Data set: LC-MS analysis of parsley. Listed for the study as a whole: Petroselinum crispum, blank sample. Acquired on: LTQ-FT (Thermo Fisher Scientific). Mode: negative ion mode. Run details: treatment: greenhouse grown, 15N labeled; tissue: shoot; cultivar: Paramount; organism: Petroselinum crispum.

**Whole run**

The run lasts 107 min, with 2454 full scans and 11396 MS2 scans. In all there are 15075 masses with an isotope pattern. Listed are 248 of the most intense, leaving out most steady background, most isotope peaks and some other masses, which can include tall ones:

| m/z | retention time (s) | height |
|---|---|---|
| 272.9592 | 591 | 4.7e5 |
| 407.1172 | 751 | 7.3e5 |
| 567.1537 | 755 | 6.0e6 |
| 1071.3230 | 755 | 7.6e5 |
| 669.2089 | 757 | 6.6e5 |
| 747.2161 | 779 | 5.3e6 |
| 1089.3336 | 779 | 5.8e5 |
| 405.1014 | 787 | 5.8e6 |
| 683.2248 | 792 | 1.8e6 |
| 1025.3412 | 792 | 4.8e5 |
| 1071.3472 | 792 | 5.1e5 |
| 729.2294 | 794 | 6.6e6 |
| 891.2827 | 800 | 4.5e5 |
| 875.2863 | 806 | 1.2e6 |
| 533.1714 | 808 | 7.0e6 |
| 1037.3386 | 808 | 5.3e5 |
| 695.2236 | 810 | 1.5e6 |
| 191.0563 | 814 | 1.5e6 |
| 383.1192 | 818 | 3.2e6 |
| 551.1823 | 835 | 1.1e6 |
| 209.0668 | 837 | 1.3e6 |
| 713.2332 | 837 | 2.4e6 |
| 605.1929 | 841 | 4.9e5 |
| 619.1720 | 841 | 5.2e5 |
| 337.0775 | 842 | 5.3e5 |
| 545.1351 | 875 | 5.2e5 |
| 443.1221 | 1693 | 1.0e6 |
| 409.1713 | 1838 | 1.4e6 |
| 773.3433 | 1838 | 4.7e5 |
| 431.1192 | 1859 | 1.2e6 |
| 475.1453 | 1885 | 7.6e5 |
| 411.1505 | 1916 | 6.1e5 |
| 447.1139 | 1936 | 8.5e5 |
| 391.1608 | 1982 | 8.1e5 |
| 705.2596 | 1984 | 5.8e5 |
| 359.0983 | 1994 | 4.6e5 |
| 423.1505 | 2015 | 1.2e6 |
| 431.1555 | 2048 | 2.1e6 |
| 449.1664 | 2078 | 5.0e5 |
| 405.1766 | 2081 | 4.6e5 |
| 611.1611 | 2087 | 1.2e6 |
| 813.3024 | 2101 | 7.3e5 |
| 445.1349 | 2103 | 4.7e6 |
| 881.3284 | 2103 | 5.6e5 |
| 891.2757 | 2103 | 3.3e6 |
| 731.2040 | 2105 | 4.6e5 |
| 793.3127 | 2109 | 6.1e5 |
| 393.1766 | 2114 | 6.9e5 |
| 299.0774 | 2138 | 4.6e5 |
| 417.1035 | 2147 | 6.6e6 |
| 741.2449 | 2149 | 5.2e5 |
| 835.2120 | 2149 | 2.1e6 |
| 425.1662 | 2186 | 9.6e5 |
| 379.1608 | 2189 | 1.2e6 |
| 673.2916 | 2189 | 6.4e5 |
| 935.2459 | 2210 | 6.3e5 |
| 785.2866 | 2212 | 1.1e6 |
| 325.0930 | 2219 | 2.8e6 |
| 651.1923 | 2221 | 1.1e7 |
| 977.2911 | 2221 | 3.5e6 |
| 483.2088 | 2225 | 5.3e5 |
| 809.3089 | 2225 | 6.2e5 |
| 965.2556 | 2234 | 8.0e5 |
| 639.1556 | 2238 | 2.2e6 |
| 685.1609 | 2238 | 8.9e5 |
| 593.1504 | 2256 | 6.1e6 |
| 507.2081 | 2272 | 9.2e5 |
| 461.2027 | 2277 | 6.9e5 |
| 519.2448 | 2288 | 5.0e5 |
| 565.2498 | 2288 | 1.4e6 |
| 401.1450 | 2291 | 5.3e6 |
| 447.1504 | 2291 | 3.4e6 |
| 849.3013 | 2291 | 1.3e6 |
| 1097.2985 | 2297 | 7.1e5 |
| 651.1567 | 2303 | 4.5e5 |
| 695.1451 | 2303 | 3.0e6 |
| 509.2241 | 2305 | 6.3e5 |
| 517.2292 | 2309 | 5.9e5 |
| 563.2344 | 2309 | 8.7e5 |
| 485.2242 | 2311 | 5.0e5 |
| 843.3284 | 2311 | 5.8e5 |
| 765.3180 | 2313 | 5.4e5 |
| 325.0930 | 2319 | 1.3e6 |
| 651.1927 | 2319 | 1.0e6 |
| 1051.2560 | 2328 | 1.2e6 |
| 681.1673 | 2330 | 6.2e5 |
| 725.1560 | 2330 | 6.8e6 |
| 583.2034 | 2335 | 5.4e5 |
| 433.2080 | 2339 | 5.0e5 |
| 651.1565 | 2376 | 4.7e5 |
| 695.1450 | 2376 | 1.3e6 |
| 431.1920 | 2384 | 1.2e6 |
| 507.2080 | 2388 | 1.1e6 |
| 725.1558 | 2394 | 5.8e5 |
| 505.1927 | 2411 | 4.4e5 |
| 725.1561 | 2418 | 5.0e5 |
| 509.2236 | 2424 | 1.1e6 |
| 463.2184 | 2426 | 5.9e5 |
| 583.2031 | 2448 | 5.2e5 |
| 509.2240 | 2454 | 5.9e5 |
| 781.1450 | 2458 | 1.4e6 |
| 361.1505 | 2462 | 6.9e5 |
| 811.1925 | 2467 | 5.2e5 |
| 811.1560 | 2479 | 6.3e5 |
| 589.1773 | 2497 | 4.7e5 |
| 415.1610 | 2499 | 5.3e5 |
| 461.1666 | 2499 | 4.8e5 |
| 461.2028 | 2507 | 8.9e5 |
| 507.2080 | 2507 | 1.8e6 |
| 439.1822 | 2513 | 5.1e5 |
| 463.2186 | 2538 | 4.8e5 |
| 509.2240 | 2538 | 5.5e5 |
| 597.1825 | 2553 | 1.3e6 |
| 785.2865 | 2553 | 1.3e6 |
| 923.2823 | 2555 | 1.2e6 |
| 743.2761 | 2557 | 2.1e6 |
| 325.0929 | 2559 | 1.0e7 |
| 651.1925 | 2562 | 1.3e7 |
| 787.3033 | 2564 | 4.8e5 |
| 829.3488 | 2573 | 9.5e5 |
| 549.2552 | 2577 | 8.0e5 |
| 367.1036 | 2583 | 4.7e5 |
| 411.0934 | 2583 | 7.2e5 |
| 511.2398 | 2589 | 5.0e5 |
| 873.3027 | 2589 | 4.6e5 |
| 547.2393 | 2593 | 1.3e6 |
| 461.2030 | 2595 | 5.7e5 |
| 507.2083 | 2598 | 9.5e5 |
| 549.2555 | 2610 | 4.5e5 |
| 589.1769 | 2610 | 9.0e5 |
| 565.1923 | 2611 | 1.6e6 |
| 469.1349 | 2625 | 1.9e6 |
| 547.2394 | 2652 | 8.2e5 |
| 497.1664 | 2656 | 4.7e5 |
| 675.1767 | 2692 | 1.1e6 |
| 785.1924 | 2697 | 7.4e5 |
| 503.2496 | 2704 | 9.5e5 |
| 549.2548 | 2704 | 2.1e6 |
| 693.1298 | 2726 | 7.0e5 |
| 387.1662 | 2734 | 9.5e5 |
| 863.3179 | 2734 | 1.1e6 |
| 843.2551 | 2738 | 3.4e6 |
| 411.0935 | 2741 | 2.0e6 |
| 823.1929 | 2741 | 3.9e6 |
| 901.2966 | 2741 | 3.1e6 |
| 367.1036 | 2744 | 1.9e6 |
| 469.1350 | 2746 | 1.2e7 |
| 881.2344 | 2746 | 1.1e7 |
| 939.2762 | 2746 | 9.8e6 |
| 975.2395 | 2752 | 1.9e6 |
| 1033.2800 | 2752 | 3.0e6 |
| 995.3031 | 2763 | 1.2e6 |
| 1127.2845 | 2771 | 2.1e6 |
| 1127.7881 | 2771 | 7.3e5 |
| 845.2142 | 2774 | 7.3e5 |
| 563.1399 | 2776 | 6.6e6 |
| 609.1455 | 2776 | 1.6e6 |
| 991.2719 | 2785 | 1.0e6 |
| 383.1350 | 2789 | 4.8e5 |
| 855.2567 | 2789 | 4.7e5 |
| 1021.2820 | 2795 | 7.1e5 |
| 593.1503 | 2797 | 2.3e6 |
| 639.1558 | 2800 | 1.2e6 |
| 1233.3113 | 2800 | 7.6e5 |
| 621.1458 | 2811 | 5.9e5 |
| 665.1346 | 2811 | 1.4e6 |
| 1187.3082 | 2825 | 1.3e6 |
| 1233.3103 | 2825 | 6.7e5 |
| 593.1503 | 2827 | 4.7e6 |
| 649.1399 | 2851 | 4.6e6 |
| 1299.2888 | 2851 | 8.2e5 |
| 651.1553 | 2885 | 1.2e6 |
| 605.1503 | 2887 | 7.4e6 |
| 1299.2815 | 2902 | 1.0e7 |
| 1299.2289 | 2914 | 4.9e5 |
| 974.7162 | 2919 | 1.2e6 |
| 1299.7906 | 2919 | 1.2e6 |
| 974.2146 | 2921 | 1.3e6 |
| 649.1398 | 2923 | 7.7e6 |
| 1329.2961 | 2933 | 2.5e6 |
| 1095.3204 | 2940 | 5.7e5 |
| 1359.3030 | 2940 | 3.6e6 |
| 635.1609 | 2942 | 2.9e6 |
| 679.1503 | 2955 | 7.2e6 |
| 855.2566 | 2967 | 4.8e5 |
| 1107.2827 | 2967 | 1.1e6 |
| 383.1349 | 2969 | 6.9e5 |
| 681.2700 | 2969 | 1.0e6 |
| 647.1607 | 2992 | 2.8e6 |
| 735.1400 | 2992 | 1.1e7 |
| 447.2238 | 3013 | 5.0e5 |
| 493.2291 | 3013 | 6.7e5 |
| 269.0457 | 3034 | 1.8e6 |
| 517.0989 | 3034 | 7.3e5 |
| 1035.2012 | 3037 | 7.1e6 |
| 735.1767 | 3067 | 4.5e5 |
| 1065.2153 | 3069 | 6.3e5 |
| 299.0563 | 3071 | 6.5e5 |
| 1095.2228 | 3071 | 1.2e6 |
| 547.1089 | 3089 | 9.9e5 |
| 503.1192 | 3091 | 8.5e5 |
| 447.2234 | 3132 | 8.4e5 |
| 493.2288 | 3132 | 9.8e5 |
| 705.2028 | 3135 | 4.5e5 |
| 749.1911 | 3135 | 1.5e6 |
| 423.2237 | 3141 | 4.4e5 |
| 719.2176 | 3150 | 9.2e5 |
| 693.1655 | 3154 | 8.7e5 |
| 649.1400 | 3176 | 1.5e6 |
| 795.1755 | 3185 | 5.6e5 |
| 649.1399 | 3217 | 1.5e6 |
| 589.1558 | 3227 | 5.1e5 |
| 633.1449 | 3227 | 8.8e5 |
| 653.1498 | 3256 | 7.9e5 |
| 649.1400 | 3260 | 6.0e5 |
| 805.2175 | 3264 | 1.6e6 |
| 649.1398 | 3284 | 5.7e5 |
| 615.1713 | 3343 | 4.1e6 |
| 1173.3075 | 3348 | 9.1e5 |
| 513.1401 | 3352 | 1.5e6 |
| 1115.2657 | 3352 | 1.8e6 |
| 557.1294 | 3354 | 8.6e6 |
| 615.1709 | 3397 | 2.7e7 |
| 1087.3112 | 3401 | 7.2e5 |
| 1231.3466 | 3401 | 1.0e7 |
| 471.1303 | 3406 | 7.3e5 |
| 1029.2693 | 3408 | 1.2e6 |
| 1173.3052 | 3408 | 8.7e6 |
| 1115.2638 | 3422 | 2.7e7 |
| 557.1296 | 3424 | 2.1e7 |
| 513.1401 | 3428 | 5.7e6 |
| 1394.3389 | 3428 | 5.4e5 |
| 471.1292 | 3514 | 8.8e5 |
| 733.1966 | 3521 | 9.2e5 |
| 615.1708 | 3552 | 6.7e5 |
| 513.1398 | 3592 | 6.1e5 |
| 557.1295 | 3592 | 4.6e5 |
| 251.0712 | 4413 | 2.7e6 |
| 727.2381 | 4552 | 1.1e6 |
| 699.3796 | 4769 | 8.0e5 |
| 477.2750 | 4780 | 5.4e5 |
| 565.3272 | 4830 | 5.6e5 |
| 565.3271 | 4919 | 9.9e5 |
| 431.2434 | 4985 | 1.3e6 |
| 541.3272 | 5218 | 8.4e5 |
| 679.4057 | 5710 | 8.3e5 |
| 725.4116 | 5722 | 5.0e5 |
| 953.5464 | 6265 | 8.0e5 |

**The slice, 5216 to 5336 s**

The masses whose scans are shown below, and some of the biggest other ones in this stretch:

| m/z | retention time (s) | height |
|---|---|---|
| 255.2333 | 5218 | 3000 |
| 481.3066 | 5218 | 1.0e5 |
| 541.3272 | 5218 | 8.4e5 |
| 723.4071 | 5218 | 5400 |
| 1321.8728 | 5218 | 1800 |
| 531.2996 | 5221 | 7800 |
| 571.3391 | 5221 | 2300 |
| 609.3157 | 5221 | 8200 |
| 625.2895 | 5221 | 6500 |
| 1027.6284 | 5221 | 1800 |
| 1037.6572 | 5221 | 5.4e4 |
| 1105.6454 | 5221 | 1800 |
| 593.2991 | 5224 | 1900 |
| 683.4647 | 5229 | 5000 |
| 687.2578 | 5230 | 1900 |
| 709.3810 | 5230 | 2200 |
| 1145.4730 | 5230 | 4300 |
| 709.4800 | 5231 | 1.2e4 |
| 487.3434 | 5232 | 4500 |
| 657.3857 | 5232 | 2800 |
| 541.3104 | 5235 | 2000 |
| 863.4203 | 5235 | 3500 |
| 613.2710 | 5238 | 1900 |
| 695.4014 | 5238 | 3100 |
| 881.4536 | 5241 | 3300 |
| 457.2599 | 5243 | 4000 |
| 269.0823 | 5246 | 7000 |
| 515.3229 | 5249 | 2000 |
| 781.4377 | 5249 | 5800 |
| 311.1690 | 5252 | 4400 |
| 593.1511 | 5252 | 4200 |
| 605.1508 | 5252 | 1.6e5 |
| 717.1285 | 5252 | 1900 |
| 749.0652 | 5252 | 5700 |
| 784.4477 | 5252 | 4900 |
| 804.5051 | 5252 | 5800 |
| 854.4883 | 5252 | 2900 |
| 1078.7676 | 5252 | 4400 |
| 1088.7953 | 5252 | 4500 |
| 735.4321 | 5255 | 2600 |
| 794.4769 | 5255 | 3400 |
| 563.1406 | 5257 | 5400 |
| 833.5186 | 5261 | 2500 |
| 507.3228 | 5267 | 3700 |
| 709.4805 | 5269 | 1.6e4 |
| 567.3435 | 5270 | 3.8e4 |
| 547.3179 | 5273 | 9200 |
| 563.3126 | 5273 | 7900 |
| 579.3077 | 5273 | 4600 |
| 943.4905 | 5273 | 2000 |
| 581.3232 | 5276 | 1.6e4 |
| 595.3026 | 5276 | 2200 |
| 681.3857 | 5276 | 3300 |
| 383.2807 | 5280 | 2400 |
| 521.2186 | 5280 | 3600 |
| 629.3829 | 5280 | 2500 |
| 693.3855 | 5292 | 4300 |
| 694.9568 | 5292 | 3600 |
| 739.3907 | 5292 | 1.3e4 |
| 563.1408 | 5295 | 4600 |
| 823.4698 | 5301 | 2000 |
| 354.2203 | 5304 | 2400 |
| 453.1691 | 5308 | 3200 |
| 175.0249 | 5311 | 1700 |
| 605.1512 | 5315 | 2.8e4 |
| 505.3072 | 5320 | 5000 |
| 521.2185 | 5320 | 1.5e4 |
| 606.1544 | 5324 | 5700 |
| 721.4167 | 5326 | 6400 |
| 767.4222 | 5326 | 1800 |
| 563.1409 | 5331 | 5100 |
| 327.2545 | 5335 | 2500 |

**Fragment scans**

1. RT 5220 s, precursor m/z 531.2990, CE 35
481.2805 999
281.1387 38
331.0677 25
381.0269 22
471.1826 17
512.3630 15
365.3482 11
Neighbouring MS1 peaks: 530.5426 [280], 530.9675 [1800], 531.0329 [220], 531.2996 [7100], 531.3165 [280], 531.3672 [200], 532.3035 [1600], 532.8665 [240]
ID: Candidate ion formulas, none certain: C27H47O8S- 0.71. The first would be C27H48O8S as [M-H]-.

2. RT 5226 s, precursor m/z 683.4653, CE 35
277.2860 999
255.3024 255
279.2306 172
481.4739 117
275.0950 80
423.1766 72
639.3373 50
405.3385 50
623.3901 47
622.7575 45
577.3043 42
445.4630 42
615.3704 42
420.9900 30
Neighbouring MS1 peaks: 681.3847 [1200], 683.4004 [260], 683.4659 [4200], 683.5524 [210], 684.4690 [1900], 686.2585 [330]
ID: Best ion formula, uncertain: C38H68O8P-. Much of the strong signal is not assigned to this ion.

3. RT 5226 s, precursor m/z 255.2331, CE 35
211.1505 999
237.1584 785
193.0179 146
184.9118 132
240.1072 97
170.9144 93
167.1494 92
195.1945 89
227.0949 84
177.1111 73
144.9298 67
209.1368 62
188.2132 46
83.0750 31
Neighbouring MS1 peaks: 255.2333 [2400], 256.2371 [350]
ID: Best ion formula, uncertain: C16H31O2-. Much of the strong signal is not assigned to this ion.

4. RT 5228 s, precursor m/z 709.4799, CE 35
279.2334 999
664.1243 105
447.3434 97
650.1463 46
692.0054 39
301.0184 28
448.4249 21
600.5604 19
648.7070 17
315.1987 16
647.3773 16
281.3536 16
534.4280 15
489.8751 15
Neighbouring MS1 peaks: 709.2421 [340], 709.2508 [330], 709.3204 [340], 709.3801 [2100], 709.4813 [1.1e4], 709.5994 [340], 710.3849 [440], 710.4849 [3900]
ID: Ion C40H70O8P-, likely [M-H]- of C40H71O8P; structure open.
Candidates for C40H71O8P [M-H]-, with the chance of each:
  CCCCC=CCC=CCCCCCCCC(=O)OCC(COP(=O)(O)OCC)OC(=O)CCCCCCCC=CCC=CCCCCC 0.08
  CCCCCC=CCC=CCCCCCCCC(=O)OCC(COP(=O)(O)OC)OC(=O)CCCCCCCC=CCC=CCCCCC 0.05
  something else 0.87
Annotated peaks:
  279.2334 C18H31O2-

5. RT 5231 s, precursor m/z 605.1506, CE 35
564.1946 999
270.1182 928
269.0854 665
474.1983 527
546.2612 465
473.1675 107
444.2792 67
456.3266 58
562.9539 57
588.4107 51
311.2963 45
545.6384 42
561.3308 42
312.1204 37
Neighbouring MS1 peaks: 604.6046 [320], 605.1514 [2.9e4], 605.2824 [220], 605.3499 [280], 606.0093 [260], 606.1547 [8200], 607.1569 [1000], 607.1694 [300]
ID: Best ion formula, uncertain: C28H29O15-. This scan alone may not settle the call. Much of the strong signal is not assigned to this ion.

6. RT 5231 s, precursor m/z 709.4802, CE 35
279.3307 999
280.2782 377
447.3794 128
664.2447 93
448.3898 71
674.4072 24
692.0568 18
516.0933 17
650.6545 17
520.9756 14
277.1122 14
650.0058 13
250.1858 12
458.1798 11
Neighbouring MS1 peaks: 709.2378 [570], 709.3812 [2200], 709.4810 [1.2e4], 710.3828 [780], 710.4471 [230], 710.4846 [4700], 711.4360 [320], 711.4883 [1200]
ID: Best ion formula, uncertain: C40H70O8P-. This scan alone may not settle the call. Much of the strong signal is not assigned to this ion.

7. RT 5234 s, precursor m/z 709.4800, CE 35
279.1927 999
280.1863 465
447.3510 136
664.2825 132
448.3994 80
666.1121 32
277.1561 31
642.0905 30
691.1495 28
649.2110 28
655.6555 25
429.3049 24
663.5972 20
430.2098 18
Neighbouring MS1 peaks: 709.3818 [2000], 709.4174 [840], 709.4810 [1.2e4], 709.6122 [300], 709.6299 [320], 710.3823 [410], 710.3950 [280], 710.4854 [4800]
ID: Best ion formula, uncertain: C40H70O8P-. This scan alone may not settle the call. Much of the strong signal is not assigned to this ion.

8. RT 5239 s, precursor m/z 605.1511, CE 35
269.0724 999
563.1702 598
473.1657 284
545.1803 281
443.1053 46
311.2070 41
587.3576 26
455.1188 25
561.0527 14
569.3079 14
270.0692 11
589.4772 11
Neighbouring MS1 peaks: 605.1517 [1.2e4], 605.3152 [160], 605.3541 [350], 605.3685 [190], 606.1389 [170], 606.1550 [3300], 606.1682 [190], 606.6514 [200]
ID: Best ion formula, uncertain: C28H29O15-. This scan alone may not settle the call. Much of the strong signal is not assigned to this ion.

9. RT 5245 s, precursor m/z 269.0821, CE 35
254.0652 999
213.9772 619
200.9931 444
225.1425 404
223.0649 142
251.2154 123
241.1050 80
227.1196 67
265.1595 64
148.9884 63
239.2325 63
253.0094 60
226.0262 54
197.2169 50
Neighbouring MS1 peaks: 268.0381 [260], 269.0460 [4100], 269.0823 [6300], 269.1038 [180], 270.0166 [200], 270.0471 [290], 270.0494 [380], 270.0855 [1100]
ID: Best ion formula, uncertain: C16H13O4-. This scan alone may not settle the call. Much of the strong signal is not assigned to this ion.

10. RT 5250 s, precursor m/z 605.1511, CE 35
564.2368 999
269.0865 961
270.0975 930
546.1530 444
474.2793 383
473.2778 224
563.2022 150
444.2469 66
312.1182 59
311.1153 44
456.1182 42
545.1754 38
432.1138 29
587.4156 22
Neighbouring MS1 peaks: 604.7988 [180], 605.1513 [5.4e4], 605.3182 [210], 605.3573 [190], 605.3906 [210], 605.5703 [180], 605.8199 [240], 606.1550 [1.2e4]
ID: Best ion formula, uncertain: C28H29O15-. Much of the strong signal is not assigned to this ion.

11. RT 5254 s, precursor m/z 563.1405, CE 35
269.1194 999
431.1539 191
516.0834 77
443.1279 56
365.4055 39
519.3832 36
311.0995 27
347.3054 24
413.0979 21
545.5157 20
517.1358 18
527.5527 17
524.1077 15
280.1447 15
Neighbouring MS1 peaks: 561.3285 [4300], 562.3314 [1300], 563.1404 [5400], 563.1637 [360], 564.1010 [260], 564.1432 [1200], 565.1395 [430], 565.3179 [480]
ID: Best ion formula, uncertain: C26H27O14-. This scan alone may not settle the call.
Candidates for C25H26O12 [M+HCOO]-, with the chance of each:
  6'-Malonyl-3-Glu Medicarpin (NMR), COc1ccc2c(c1)OC1c3ccc(OC4OC(COC(=O)CC(=O)O)C(O)C(O)C4O)cc3OCC21 0.27
  something else 0.73
Annotated peaks:
  269.1194 C17H17O3-

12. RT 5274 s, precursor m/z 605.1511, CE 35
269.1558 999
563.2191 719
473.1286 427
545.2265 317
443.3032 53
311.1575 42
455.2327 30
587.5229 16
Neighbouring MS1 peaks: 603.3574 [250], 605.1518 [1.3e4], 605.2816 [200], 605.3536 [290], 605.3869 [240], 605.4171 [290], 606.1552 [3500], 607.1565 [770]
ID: Best ion formula, uncertain: C28H29O15-. This scan alone may not settle the call.
Annotated peaks:
  269.1558 C18H21O2-
  473.1286 C20H25O13- loss of C8H4O2

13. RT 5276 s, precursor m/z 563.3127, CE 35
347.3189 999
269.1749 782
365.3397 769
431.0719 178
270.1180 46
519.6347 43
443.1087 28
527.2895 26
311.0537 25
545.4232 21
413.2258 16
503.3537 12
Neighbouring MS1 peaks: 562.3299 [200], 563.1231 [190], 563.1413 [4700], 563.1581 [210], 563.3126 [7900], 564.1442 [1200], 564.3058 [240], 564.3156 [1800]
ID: Candidate ion formulas, none certain: C25H47N4O8S- 0.40.

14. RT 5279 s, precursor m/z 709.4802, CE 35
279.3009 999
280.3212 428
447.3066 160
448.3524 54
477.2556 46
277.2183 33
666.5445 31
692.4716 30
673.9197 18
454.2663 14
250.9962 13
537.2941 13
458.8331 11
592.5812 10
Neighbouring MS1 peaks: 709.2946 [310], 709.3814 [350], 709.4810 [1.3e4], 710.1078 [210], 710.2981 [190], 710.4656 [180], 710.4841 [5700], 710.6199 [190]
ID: Best ion formula, uncertain: C40H70O8P-. This scan alone may not settle the call. Much of the strong signal is not assigned to this ion.

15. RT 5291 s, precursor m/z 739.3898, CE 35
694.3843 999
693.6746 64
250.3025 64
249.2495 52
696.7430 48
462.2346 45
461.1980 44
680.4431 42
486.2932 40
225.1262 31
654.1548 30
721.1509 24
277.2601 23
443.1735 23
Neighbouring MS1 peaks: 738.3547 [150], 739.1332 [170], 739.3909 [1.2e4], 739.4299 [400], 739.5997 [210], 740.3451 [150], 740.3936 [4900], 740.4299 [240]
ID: Precursor ion composition C41H49F2N8O3-; no structure assigned.

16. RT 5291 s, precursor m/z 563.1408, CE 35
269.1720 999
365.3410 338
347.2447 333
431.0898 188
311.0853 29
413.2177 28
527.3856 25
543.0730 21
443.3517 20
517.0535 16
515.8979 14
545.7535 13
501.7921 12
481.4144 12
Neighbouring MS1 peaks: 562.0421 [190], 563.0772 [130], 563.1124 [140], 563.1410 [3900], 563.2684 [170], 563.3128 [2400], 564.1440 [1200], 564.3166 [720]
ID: Best ion formula, uncertain: C26H27O14-. This scan alone may not settle the call. Much of the strong signal is not assigned to this ion.

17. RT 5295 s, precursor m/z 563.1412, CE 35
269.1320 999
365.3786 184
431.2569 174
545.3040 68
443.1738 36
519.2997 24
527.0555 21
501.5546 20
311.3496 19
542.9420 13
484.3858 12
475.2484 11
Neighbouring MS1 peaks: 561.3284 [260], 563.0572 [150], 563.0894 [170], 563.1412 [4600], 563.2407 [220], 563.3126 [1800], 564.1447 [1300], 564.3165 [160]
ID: Best ion formula, uncertain: C26H27O14-. This scan alone may not settle the call.

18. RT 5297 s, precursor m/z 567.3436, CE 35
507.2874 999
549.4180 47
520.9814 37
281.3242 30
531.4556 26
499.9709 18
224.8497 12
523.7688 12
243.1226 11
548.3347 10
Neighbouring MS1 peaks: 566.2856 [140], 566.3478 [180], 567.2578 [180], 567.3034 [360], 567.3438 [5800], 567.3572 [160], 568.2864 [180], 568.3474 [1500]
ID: Best ion formula, uncertain: C33H47N2O6-.
Annotated peaks:
  507.2874 C30H39N2O5- loss of C3H8O

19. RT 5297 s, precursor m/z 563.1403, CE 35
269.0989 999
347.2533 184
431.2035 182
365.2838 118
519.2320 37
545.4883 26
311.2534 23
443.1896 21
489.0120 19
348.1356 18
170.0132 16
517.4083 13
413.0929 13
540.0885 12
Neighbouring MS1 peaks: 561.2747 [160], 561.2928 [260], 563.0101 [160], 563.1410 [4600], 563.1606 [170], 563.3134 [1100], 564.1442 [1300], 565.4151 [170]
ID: Best ion formula, uncertain: C26H27O14-. This scan alone may not settle the call.

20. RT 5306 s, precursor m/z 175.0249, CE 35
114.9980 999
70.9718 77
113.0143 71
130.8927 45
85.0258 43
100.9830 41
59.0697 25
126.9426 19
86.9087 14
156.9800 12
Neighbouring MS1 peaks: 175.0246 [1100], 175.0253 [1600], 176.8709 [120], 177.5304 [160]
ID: Likely inorganic or metal-containing ion. This scan alone may not settle the call.

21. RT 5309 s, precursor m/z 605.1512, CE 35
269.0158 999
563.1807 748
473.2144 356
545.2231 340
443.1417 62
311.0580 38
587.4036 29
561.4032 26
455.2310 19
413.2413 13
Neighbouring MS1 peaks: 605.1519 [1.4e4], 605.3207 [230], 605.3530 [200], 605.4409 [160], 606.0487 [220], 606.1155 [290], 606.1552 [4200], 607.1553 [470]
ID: Ion formula C28H29O15-; adduct and structure open. This scan alone may not settle the call. Much of the strong signal is not assigned to this ion.

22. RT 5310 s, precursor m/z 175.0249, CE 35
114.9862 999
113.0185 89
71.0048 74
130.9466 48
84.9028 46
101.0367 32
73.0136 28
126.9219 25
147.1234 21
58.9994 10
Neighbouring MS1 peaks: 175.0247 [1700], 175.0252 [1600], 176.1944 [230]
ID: Likely inorganic or metal-containing ion. This scan alone may not settle the call. The spectrum may be mixed.

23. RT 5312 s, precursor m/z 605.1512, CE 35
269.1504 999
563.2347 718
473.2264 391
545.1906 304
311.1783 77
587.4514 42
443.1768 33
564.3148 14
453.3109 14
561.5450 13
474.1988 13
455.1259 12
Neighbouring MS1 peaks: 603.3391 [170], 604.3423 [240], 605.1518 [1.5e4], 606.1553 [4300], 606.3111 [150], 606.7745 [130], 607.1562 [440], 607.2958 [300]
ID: Ion formula C28H29O15-; adduct and structure open. This scan alone may not settle the call. Much of the strong signal is not assigned to this ion.

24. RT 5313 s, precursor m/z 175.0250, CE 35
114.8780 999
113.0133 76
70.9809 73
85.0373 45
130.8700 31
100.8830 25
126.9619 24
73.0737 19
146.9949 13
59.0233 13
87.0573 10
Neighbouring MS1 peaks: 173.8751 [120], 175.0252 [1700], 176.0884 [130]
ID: Likely inorganic or metal-containing ion. This scan alone may not settle the call.

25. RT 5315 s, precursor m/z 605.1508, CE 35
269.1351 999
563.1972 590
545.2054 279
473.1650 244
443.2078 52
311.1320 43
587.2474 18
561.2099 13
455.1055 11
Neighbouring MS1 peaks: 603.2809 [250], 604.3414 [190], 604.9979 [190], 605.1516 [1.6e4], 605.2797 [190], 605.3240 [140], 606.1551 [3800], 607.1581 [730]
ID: Ion formula C28H29O15-; adduct and structure open. This scan alone may not settle the call. Much of the strong signal is not assigned to this ion.

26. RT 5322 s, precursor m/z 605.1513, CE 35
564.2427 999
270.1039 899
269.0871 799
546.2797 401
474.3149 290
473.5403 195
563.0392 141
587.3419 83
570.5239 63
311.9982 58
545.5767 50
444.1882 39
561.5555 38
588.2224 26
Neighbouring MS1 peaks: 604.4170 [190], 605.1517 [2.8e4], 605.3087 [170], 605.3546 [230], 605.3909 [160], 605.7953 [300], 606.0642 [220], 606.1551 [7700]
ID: Best ion formula, uncertain: C28H29O15-. This scan alone may not settle the call. Much of the strong signal is not assigned to this ion.

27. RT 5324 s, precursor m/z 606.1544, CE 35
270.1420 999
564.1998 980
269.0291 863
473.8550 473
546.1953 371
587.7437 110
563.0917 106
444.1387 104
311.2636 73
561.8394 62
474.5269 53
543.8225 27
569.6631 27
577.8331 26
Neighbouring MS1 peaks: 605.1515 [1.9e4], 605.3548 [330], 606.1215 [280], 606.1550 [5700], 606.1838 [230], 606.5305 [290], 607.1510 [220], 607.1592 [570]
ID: Best ion formula, uncertain: C28H29O15-. The selected precursor is its M+1 isotope peak.

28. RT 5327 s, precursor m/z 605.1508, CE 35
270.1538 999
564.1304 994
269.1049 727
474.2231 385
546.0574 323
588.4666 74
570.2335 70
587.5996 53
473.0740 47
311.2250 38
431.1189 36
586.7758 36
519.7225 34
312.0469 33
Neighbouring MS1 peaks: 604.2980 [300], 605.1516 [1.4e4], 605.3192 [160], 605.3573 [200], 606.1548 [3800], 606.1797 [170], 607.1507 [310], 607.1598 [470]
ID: Best ion formula, uncertain: C28H29O15-. This scan alone may not settle the call. Much of the strong signal is not assigned to this ion.

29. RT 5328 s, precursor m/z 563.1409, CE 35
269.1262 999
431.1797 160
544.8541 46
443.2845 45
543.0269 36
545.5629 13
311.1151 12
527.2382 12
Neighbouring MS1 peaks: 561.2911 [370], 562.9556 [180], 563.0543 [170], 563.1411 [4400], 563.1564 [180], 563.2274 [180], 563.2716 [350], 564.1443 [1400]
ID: Ion formula C26H27O14-; adduct and structure open. This scan alone may not settle the call.

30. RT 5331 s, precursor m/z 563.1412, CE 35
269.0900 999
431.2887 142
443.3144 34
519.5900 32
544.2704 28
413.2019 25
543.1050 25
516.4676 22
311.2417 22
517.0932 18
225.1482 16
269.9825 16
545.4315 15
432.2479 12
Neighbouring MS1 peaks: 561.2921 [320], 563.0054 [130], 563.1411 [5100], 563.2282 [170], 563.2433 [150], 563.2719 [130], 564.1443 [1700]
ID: Ion formula C26H27O14-; adduct and structure open. This scan alone may not settle the call.

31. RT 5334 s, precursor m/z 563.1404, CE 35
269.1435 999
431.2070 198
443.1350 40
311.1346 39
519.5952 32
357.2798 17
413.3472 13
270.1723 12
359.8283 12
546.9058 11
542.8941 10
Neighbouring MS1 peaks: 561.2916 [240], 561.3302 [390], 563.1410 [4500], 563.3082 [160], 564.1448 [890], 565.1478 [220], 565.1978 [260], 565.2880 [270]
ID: Ion formula C26H27O14-; adduct and structure open. This scan alone may not settle the call. Much of the strong signal is not assigned to this ion.

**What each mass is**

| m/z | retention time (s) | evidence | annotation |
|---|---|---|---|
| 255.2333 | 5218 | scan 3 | tentatively C16H31O2- (the spectrum may be mixed) |
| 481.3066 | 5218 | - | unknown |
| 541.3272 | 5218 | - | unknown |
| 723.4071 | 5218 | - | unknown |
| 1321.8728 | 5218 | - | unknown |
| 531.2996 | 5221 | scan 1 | unknown |
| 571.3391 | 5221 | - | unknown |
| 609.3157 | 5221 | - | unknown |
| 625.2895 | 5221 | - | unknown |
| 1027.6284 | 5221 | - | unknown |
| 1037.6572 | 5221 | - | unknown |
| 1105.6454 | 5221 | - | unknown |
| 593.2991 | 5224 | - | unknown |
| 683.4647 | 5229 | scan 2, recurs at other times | tentatively C38H68O8P- (the spectrum may be mixed) (perhaps background, or a peak's tail) |
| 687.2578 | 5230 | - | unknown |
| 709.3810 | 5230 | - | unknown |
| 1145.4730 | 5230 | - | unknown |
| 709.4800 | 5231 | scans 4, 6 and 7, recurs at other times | probably C40H71O8P [M-H]- (perhaps background, or a peak's tail) |
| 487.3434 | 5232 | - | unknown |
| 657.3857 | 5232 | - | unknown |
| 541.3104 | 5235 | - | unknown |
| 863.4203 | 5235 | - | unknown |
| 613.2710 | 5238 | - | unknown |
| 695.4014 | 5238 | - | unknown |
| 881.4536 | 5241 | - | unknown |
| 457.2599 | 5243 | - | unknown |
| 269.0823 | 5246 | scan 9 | tentatively C16H13O4- (the spectrum may be mixed) |
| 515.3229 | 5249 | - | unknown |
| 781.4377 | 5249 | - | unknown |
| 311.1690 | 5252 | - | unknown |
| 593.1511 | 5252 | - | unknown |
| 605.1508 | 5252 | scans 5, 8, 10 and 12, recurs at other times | tentatively C28H29O15- (the spectrum may be mixed) (perhaps background, or a peak's tail) |
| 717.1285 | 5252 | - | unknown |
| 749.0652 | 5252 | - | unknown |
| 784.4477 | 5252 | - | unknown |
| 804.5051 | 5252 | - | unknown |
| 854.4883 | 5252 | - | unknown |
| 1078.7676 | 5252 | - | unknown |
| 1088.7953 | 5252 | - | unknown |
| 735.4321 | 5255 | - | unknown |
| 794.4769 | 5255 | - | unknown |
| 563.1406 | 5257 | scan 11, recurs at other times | tentatively C26H27O14- (perhaps background, or a peak's tail) |
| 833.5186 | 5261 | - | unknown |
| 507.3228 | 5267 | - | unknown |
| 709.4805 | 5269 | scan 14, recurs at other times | tentatively C40H70O8P- (the spectrum may be mixed) (perhaps background, or a peak's tail) |
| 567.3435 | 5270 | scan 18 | tentatively C33H47N2O6- |
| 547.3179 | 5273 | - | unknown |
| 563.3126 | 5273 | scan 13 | unknown |
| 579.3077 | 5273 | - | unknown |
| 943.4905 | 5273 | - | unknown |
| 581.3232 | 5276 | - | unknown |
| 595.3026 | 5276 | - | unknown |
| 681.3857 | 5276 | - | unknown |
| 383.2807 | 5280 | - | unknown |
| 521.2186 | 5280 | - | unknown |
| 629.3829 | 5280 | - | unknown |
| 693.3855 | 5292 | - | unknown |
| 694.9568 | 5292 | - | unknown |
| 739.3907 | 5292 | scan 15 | C41H49F2N8O3- |
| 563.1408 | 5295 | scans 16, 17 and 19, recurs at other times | tentatively C26H27O14- (the spectrum may be mixed) (perhaps background, or a peak's tail) |
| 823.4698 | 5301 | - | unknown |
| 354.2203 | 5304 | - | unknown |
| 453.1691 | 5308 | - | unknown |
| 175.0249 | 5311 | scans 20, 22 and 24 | probably an inorganic or metal-containing ion |
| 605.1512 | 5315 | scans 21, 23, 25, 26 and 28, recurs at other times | probably C28H29O15- (the spectrum may be mixed) (perhaps background, or a peak's tail) |
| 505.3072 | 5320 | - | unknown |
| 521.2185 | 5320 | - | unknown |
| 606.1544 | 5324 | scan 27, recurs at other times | perhaps an isotope peak of C28H29O15- (perhaps background, or a peak's tail) |
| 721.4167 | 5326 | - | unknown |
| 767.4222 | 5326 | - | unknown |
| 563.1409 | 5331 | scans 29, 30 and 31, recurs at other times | probably C26H27O14- (perhaps background, or a peak's tail) |
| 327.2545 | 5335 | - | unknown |